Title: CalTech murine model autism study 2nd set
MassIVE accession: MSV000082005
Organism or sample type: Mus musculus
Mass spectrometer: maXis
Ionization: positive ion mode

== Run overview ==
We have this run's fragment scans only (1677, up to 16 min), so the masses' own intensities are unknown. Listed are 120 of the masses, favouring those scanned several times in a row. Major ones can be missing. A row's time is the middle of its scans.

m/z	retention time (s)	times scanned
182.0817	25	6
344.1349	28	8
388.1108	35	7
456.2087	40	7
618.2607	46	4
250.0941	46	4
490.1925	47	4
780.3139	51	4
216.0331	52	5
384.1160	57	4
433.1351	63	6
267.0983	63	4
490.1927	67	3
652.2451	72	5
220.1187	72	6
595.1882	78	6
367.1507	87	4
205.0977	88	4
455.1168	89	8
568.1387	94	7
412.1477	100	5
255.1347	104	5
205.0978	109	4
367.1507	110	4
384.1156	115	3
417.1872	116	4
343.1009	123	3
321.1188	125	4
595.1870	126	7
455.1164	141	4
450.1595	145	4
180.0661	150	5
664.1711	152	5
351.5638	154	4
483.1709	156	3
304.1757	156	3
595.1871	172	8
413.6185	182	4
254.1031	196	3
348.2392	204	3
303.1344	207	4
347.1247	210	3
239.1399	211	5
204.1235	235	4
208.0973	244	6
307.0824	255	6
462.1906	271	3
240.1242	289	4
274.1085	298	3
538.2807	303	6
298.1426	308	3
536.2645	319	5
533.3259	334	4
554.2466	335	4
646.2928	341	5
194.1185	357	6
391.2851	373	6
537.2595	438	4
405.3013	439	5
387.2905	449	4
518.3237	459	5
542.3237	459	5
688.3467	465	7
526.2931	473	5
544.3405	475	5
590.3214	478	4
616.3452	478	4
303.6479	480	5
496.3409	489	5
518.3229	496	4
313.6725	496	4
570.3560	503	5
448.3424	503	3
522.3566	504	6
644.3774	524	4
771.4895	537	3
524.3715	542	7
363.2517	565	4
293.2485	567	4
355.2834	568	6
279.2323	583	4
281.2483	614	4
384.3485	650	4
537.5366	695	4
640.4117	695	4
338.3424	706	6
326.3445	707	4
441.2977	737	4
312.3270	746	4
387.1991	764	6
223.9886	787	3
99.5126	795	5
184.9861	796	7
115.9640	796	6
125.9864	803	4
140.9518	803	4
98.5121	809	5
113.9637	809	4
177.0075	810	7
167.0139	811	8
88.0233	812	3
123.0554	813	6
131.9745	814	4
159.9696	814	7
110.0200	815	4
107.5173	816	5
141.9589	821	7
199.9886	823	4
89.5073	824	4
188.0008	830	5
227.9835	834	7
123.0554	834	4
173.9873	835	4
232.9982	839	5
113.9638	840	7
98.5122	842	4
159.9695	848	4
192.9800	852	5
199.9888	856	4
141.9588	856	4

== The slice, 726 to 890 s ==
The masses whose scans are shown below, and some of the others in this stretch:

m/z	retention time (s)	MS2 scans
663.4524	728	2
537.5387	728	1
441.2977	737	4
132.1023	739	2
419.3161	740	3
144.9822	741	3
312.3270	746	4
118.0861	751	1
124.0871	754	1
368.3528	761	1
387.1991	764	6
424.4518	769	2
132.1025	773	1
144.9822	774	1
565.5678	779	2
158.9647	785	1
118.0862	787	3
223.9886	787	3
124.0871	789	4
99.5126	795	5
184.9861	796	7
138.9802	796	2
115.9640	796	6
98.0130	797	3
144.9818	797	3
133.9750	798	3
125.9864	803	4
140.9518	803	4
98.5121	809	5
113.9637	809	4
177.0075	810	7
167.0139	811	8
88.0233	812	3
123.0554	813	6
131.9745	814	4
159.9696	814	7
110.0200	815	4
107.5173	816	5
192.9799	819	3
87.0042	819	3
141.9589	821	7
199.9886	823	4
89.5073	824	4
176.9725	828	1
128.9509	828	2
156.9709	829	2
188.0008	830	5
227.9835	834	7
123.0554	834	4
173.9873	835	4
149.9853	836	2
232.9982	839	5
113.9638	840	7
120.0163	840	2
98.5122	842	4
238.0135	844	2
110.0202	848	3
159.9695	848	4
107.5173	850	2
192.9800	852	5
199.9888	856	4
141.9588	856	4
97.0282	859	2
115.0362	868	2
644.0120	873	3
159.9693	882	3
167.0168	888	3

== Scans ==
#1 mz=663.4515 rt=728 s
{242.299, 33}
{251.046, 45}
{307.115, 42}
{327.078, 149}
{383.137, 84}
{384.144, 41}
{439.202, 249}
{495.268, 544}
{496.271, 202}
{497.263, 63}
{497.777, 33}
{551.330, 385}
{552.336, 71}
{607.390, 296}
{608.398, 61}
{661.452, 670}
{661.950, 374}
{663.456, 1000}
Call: Best ion formula, uncertain: C42H64O4P+. Class: Organic phosphoric acids and derivatives.

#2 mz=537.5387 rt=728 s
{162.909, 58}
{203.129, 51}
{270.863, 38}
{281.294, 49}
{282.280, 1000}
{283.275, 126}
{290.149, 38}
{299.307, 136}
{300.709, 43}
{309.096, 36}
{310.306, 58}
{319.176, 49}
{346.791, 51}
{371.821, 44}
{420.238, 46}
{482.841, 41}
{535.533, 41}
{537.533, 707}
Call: Best ion formula, uncertain: C34H69N2O2+. A better scan would help confirm this.
Chance of each structure for C34H68N2O2 [M+H]+: 0.24 N-[2-(hexadecanoylamino)ethyl]hexadecanamide, CCCCCCCCCCCCCCCC(=O)NCCNC(=O)CCCCCCCCCCCCCCC | 0.04 2-hexyl-N-[2-(2-hexyldecanoylamino)ethyl]decanamide, CCCCCCCCC(CCCCCC)C(=O)NCCNC(=O)C(CCCCCC)CCCCCCCC | 0.72 something else

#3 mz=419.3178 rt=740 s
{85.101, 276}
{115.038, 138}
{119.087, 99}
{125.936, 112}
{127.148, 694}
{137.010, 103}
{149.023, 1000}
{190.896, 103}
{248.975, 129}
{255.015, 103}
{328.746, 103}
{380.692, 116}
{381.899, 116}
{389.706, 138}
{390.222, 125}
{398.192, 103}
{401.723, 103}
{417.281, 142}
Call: Composition C26H43O4+; not identified further. Class: Benzene and substituted derivatives.
Chance of each structure for C26H42O4 [M+H]+: 0.11 Diisononyl phthalate, CC(C)CCCCCCOC(=O)c1ccccc1C(=O)OCCCCCCC(C)C | 0.03 Bis(3,5,5-trimethylhexyl) phthalate, CC(CCOC(=O)c1ccccc1C(=O)OCCC(C)CC(C)(C)C)CC(C)(C)C | 0.86 something else

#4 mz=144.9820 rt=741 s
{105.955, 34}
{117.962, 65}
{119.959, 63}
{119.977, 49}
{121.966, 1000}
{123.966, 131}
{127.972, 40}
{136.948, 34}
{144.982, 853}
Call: Reads as inorganic or metal-containing ion.

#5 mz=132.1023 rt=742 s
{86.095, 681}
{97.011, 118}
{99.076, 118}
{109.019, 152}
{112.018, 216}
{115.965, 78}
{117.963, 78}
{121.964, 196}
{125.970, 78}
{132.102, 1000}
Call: Composition C6H14NO2+; not identified further.

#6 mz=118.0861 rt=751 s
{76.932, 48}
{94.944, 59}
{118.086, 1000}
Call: Best ion formula, uncertain: C5H12NO2+.

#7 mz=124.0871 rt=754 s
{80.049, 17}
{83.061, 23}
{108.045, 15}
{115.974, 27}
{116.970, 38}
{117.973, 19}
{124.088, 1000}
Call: Best ion formula, uncertain: C6H10N3+.

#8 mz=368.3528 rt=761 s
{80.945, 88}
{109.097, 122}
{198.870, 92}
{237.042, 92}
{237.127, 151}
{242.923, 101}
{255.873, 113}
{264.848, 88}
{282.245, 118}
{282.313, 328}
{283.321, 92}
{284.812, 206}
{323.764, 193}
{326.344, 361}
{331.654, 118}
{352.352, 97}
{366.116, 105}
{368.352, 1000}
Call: Best ion formula, uncertain: C23H46NO2+.

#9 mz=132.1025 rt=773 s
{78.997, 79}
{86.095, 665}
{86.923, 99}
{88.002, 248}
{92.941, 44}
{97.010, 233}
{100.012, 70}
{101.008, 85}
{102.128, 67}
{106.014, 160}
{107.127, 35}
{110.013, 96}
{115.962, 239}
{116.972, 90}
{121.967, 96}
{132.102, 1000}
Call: Composition C6H14NO2+; not identified further.

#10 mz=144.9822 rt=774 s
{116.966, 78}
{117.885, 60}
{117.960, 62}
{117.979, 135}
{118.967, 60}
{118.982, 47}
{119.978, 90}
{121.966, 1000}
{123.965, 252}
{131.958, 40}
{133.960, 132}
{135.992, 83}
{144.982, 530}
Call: Reads as inorganic or metal-containing ion.

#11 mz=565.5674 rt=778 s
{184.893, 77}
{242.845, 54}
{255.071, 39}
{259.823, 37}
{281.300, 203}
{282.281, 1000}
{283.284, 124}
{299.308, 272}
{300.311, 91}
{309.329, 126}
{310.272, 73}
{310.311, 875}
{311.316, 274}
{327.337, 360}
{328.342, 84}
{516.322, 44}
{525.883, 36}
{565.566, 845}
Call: [M+H]+ of C36H72N2O2; probably N-[2-(hexadecanoylamino)ethyl]octadecanamide, CCCCCCCCCCCCCCCCCC(=O)NCCNC(=O)CCCCCCCCCCCCCCC or a near isomer. Class: Fatty Acyls. A better scan would help confirm this.

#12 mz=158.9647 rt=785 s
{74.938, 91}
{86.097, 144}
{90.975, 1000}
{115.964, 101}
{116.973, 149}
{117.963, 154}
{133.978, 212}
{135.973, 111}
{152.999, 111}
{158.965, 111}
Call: Reads as salt cluster ion. A better scan would help confirm this.

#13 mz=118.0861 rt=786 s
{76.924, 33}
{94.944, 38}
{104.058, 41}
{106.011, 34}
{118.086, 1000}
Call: Best ion formula, uncertain: C5H12NO2+.

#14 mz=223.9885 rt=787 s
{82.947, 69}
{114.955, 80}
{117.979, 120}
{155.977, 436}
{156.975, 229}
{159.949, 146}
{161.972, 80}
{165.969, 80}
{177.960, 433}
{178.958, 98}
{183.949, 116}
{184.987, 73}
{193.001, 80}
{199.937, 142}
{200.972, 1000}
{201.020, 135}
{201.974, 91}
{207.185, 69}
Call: Reads as inorganic or metal-containing ion. A better scan would help confirm this.

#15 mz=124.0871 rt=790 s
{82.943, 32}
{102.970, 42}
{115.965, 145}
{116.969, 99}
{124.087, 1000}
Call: Best ion formula, uncertain: C6H10N3+.

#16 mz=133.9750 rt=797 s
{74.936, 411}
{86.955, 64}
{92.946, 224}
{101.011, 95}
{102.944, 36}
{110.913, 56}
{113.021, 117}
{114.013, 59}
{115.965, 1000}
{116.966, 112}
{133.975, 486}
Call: Reads as inorganic or metal-containing ion.

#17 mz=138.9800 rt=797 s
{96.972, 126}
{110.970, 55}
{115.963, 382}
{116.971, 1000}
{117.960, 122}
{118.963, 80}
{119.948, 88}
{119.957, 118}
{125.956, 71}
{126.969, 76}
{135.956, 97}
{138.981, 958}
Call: Reads as inorganic or metal-containing ion.

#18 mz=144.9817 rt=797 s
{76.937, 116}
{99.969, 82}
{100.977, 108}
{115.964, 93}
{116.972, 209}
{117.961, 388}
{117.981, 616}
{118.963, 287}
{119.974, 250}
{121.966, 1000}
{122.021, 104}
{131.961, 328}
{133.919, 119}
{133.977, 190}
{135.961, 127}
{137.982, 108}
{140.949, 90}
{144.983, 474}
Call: Best ion formula, uncertain: C2H7ClO3P+. Much of the strong signal is not assigned to this ion.

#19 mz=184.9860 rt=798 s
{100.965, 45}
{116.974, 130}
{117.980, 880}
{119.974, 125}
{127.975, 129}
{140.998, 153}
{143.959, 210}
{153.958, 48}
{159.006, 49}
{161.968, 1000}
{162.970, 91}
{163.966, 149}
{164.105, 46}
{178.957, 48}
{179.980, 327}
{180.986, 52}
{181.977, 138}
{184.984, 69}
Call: Reads as inorganic or metal-containing ion.

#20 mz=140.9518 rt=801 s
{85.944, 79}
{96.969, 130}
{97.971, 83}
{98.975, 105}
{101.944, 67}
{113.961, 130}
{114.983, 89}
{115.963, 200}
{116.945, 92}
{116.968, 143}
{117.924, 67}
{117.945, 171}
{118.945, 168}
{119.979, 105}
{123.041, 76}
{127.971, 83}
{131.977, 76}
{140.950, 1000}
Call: Reads as inorganic or metal-containing ion. A better scan would help confirm this.

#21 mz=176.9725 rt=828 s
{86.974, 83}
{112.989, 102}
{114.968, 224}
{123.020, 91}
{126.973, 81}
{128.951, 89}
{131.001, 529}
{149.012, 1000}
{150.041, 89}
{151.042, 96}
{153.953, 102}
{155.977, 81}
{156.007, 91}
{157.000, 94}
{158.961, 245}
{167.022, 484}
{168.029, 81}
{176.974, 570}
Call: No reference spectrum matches. No confident formula. Mass differences fit H2O to 158.961.

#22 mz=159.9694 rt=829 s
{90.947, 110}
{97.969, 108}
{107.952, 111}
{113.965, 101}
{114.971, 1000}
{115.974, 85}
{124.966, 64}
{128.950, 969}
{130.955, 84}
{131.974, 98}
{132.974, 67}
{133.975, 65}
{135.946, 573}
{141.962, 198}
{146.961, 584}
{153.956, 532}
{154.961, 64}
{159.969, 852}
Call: Reads as inorganic or metal-containing ion.

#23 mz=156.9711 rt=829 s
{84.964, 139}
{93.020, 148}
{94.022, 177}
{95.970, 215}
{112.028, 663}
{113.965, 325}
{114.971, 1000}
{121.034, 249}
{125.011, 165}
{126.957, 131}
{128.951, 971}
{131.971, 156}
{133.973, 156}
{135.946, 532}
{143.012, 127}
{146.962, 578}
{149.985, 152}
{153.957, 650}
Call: Reads as inorganic or metal-containing ion.

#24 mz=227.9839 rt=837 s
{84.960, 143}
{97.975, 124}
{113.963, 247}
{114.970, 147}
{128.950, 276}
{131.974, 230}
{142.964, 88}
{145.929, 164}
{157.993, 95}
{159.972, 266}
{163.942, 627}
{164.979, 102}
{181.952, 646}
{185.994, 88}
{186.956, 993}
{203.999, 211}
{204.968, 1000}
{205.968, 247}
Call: Reads as inorganic or metal-containing ion.

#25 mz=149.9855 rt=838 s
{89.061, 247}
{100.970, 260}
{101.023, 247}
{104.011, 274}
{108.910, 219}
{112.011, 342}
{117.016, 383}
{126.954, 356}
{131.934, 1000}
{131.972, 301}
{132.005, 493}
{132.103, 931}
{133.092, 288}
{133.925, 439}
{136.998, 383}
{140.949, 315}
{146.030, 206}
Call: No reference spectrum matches. No confident formula.

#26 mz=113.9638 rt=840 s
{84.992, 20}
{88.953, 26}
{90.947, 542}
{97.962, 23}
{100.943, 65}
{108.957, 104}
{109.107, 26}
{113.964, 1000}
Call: Reads as inorganic or metal-containing ion.

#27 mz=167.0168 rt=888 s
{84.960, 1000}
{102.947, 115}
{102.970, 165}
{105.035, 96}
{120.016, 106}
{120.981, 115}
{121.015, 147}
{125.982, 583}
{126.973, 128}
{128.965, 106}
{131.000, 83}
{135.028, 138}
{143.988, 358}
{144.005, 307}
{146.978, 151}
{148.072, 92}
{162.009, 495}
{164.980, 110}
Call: Reads as inorganic or metal-containing ion. A better scan would help confirm this.

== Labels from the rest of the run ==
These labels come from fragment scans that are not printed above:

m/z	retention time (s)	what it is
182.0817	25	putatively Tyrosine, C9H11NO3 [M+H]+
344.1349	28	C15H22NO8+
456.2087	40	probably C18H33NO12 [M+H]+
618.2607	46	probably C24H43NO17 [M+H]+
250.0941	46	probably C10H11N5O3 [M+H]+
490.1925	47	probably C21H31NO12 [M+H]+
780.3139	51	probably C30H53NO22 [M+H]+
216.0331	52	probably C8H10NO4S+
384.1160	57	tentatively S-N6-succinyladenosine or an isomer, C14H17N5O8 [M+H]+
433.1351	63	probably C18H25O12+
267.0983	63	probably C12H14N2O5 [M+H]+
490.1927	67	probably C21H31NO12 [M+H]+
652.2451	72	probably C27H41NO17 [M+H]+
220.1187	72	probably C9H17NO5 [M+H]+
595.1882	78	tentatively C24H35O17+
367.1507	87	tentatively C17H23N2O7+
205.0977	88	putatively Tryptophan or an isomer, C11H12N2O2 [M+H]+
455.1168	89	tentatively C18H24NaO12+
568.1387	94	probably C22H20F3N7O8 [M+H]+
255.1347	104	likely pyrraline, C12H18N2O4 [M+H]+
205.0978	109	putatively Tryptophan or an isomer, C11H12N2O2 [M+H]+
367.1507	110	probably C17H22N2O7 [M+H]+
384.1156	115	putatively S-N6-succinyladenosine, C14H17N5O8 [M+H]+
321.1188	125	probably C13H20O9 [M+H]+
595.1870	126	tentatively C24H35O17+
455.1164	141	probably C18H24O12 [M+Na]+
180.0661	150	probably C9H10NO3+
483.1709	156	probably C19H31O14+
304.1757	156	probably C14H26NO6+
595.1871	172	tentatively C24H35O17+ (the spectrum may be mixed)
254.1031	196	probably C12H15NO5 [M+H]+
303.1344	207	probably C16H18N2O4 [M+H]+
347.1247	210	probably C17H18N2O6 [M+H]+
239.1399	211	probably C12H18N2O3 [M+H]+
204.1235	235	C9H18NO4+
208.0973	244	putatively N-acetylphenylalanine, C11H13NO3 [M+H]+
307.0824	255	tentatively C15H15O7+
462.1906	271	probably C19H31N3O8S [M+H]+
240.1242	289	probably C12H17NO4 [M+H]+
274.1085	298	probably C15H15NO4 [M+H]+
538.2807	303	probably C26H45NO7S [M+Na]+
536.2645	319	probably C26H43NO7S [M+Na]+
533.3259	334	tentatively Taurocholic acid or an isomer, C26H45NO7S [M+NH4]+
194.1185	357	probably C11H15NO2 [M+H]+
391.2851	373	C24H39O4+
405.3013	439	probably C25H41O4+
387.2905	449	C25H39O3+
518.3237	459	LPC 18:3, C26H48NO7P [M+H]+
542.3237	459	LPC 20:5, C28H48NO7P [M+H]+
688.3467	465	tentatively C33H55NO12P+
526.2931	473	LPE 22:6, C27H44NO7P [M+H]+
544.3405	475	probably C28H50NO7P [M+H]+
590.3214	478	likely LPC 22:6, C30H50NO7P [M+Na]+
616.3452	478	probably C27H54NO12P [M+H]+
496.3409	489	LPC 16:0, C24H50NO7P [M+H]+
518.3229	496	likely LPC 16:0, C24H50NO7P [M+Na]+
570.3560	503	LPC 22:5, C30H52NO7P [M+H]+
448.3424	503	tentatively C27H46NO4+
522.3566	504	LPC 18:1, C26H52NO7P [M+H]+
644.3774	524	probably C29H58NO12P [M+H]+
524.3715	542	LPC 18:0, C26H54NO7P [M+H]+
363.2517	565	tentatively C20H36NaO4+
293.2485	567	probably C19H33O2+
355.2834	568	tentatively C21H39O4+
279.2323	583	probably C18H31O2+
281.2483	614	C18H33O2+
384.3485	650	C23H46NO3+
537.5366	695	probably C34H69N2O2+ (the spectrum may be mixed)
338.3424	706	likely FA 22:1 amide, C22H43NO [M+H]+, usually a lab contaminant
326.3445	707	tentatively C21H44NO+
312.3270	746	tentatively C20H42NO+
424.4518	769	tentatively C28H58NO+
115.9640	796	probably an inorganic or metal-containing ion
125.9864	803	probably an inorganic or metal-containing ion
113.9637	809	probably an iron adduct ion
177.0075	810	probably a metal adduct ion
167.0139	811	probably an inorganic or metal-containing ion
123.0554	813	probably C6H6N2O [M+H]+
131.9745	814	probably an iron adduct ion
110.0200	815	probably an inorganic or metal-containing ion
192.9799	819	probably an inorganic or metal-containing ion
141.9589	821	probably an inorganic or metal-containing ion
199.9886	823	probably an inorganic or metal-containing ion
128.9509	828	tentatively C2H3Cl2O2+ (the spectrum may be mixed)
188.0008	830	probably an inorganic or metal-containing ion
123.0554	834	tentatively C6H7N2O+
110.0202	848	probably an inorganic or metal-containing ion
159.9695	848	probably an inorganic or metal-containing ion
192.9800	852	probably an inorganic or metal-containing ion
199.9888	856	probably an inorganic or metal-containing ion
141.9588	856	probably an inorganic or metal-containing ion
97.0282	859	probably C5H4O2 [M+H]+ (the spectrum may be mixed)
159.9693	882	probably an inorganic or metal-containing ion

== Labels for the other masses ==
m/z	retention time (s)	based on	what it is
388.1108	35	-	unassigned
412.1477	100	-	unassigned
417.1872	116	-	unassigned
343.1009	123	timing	probably [M+Na]+ of the molecule that gives 321.1188 (C13H20O9)
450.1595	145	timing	probably [M+NH4]+ of the molecule that gives 455.1164 (C18H24O12)
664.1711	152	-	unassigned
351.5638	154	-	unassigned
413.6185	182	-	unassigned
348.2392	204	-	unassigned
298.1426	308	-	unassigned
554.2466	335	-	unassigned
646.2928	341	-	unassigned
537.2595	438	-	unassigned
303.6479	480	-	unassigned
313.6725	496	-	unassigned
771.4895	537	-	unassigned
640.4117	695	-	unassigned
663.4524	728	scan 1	tentatively C42H64O4P+
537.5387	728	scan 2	tentatively C34H69N2O2+
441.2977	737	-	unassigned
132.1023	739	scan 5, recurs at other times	probably C6H14NO2+ (perhaps background, or a peak's tail)
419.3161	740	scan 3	C26H43O4+
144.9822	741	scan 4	probably an inorganic or metal-containing ion
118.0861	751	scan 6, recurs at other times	tentatively C5H12NO2+ (perhaps background, or a peak's tail)
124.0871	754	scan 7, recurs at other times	tentatively C6H10N3+ (perhaps background, or a peak's tail)
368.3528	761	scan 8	tentatively C23H46NO2+
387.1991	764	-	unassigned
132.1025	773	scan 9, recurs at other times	probably C6H14NO2+ (perhaps background, or a peak's tail)
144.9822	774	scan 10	probably an inorganic or metal-containing ion
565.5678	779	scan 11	likely N-[2-(hexadecanoylamino)ethyl]octadecanamide or an isomer, C36H72N2O2 [M+H]+, usually a lab contaminant
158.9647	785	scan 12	probably a salt cluster ion
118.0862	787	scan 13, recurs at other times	tentatively C5H12NO2+ (perhaps background, or a peak's tail)
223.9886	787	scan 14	probably an inorganic or metal-containing ion
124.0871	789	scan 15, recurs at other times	tentatively C6H10N3+ (perhaps background, or a peak's tail)
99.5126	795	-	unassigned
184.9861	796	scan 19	probably an inorganic or metal-containing ion
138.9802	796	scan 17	probably an inorganic or metal-containing ion
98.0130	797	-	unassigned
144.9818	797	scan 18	tentatively C2H7ClO3P+ (the spectrum may be mixed)
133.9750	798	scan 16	probably an inorganic or metal-containing ion
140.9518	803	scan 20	probably an inorganic or metal-containing ion
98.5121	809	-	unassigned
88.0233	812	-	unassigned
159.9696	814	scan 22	probably an inorganic or metal-containing ion
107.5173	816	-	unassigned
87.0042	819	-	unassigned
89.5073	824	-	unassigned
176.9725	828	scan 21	unassigned
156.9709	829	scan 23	probably an inorganic or metal-containing ion
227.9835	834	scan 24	probably an inorganic or metal-containing ion
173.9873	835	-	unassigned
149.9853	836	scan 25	unassigned
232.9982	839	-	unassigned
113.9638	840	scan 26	probably an inorganic or metal-containing ion
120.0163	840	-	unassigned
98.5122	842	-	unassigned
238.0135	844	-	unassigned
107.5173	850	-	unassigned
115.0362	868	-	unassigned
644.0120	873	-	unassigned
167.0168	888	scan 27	probably an inorganic or metal-containing ion

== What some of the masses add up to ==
- At 125 s, 2 masses probably come from one molecule, C13H20O9: 321.1188 [M+H]+ and 343.1009 [M+Na]+.
- At 141 s, 2 masses probably come from one molecule, C18H24O12: 455.1164 [M+Na]+ and 450.1595 [M+NH4]+.